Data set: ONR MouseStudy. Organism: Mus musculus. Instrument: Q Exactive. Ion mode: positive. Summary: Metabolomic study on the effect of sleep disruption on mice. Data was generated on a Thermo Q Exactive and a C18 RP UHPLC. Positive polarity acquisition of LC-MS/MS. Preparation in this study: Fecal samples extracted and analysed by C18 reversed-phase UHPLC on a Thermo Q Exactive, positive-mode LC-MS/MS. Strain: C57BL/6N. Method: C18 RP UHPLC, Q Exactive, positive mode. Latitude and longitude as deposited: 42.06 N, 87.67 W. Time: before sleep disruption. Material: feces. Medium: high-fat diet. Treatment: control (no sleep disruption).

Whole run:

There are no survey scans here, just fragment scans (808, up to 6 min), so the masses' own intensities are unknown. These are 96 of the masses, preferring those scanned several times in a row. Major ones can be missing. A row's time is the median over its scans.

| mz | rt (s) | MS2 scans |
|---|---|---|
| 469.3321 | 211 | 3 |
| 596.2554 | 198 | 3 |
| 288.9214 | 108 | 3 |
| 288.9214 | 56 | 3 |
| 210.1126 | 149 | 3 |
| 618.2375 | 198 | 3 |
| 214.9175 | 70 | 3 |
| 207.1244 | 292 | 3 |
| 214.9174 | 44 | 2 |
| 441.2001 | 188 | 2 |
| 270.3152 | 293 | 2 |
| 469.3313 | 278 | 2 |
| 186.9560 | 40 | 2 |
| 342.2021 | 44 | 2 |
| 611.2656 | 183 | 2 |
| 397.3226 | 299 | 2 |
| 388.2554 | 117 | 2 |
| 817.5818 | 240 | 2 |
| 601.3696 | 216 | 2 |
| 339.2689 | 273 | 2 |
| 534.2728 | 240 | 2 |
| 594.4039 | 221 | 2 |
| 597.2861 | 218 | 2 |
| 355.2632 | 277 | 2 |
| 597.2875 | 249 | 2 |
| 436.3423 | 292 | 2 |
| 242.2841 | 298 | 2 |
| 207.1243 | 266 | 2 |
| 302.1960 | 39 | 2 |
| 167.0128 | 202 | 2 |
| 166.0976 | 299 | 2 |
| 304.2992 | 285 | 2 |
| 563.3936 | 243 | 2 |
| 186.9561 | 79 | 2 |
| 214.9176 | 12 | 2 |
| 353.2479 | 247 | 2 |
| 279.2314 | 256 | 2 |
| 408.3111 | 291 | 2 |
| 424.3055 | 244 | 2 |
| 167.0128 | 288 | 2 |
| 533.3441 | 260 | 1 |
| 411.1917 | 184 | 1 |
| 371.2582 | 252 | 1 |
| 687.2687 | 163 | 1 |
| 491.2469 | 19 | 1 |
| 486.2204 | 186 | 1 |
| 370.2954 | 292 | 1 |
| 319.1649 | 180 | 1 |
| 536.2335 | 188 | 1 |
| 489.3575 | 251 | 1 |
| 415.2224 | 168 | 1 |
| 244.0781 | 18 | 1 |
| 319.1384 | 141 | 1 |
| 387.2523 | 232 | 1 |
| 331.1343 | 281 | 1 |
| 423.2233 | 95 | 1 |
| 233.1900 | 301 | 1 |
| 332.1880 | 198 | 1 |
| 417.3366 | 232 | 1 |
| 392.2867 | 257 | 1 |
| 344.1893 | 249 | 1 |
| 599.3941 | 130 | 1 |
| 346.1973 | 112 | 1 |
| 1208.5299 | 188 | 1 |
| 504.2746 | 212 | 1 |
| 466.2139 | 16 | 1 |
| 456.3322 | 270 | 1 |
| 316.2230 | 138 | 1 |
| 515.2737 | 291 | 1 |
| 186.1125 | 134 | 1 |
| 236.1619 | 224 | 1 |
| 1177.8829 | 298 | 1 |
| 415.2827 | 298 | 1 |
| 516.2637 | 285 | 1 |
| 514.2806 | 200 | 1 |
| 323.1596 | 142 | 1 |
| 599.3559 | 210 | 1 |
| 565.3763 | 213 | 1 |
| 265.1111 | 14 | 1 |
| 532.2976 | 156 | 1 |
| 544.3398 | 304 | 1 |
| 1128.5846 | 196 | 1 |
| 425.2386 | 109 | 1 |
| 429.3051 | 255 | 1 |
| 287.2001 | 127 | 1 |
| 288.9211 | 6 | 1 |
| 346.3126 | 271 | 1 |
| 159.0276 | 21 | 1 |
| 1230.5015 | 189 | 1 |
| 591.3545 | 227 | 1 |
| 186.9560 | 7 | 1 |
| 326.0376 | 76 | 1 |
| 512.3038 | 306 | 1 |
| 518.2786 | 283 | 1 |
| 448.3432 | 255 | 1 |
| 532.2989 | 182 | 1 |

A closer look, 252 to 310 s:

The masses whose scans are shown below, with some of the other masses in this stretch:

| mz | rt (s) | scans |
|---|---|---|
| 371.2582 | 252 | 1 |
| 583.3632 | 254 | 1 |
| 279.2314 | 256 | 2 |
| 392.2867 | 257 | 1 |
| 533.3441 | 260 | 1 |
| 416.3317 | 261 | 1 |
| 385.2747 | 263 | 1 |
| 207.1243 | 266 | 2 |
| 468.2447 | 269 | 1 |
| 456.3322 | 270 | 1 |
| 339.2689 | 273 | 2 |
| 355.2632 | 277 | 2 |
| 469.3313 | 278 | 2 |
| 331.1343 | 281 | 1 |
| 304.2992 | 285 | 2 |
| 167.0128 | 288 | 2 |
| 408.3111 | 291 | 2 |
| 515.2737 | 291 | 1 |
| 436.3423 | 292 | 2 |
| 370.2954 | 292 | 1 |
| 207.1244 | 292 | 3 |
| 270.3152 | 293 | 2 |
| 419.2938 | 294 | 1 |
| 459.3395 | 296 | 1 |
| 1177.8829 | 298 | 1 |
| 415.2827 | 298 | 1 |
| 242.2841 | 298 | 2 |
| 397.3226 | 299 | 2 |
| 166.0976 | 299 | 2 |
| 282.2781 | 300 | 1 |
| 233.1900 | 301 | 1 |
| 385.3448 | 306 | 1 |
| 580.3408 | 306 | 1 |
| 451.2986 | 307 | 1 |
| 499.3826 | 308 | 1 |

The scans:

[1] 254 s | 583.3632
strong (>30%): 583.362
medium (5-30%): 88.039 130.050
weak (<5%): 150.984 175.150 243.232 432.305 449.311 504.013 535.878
Ion formula probably C33H52NaO7+. Another ion of the same compound would help confirm this.

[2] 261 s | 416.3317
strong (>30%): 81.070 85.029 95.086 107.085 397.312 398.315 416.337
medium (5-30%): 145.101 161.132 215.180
Low-mass fragments fit 161.132 C12H17+, 145.101 C11H13+, 107.085 C8H11+, 95.086 C7H11+, 85.029 C4H5O2+, 81.070 C6H9+.

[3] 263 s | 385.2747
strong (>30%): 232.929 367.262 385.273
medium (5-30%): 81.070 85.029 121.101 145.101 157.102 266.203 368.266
Ion formula probably C25H37O3+. (p = 0.77).
Peaks: 385.273 C25H37O3+ (precursor); 367.262 C25H35O2+ loss of H2O; 266.203 C20H26+•; 157.102 C12H13+; 145.101 C11H13+; 121.101 C9H13+; 85.029 C4H5O2+; 81.070 C6H9+

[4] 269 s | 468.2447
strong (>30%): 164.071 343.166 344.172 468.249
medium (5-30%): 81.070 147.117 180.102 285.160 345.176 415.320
Ion formula probably C20H38NO11+. This spectrum alone may not be enough to confirm it. Some main peaks are unassigned, so the spectrum may be mixed.

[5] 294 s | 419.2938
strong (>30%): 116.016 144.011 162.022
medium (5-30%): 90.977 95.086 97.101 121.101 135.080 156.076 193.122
Low-mass fragments fit 156.076 C6H10N3O2+, 135.080 C9H11O+, 121.101 C9H13+, 97.101 C7H13+, 95.086 C7H11+. Candidate ion formulas, none certain: C21H43N2O4S+ 0.11.

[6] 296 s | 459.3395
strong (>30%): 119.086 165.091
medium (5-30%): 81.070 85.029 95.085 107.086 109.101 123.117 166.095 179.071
Low-mass fragments fit 123.117 C9H15+, 119.086 C9H11+, 109.101 C8H13+, 107.086 C8H11+, 95.085 C7H11+, 85.029 C4H5O2+, 81.070 C6H9+.

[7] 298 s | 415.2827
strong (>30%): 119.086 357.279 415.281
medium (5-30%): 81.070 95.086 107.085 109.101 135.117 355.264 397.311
Tentatively Deoxycholic acid, CC(CCC(=O)O)C1CCC2C3CCC4CC(O)CCC4(C)C3CC(O)C12C (C24H40O4, [M+Na]+). (p = 0.63).
Peaks: 415.281 C24H40NaO4+ (precursor); 357.279 C24H37O2+; 355.264 C24H35O2+; 135.117 C10H15+; 119.086 C9H11+; 109.101 C8H13+; 107.085 C8H11+; 95.086 C7H11+; 81.070 C6H9+
Structure candidates for C24H40O4 [M+Na]+, most likely first: 63% Deoxycholic acid, CC(CCC(=O)O)C1CCC2C3CCC4CC(O)CCC4(C)C3CC(O)C12C; 37% none of these

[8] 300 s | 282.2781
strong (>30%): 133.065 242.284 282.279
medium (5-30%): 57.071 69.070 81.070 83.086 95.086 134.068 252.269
C18H36NO+; most likely C18H35NO as [M+H]+. No structure assigned. (p = 0.75).
Peaks: 282.279 C18H36NO+ (precursor); 252.269 C17H34N+ loss of CH2O; 95.086 C7H11+ loss of C11H25NO; 83.086 C6H11+ loss of C12H25NO; 81.070 C6H9+; 69.070 C5H9+; 57.071 C4H9+

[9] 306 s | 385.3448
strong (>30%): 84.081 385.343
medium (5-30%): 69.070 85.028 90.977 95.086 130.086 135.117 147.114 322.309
C22H45N2O3+; most likely C22H44N2O3 as [M+H]+. No structure assigned. (p = 0.92). Class: Carboxylic acids and derivatives.
Peaks: 385.343 C22H45N2O3+ (precursor); 135.117 C10H15+; 130.086 C6H12NO2+; 95.086 C7H11+; 85.028 C4H5O2+; 84.081 C5H10N+; 69.070 C5H9+
Structure candidates for C22H44N2O3 [M+H]+, most likely first: 18% 2-amino-6-(hexadecanoylamino)hexanoic acid, CCCCCCCCCCCCCCCC(=O)NCCCCC(N)C(=O)O; 12% Lys-C16:0, CCCCCCCCCCCCCCCC(=O)NC(CCCCN)C(=O)O; 70% none of these

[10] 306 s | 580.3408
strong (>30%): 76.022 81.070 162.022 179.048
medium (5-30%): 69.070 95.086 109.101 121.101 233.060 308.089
Tentatively CC(C)=CCCC(C)=CCCC(C)=CCCC(C)=CCSCC(NC(=O)CCC(N)C(=O)O)C(=O)NCC(=O)O or a related isomer (C30H49N3O6S, [M+H]+). (p = 0.51).
Peaks: 308.089 C13H14N3O6+; 162.022 C5H8NO3S+; 121.101 C9H13+; 109.101 C8H13+; 95.086 C7H11+; 81.070 C6H9+; 76.022 C2H6NS+; 69.070 C5H9+

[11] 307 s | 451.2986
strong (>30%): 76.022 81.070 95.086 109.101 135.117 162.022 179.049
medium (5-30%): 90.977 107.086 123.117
Ion formula probably C25H43N2O3S+. (p = 0.79). Class: Carboxylic acids and derivatives.
Peaks: 162.022 C5H8NO3S+; 135.117 C10H15+; 123.117 C9H15+; 109.101 C8H13+; 107.086 C8H11+; 95.086 C7H11+; 81.070 C6H9+; 76.022 C2H6NS+

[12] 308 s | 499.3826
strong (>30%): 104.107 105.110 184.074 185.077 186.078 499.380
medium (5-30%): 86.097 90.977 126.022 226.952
Low-mass fragments fit 104.107 C5H14NO+, 86.097 C5H12N+.

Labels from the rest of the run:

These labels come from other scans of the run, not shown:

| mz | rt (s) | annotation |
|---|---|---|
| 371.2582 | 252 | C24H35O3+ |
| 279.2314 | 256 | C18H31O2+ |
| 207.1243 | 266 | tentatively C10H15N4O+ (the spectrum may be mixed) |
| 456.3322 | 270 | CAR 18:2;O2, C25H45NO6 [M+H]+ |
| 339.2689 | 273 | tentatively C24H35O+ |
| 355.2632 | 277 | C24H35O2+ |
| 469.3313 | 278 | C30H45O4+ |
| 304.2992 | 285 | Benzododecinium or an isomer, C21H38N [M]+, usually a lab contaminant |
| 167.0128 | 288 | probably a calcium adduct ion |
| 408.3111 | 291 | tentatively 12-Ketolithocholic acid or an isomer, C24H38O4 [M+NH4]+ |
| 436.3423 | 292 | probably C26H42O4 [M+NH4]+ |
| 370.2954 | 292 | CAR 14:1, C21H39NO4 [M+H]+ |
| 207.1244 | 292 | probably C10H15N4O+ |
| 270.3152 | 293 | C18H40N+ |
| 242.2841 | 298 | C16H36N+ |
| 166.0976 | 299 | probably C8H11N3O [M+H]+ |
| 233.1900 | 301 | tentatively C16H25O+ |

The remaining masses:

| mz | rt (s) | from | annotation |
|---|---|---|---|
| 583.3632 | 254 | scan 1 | tentatively C33H52NaO7+ |
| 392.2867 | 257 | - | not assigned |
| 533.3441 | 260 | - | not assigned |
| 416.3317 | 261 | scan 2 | not assigned |
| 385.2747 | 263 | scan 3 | tentatively C25H37O3+ |
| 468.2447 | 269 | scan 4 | tentatively C20H38NO11+ (the spectrum may be mixed) |
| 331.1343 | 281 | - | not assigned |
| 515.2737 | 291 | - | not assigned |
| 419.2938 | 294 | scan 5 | not assigned |
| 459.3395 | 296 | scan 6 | not assigned |
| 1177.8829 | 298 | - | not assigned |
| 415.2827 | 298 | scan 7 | tentatively Deoxycholic acid, C24H40O4 [M+Na]+ |
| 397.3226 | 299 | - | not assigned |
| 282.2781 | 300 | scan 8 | probably C18H35NO [M+H]+ |
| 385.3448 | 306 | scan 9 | probably C22H44N2O3 [M+H]+ |
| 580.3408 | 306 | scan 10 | tentatively CC(C)=CCCC(C)=CCCC(C)=CCCC(C)=CCSCC(NC(=O)CCC(N)C(=O)O)C(=O)NCC(=O)O or an isomer, C30H49N3O6S [M+H]+ |
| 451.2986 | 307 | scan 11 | tentatively C25H43N2O3S+ |
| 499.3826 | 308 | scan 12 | not assigned |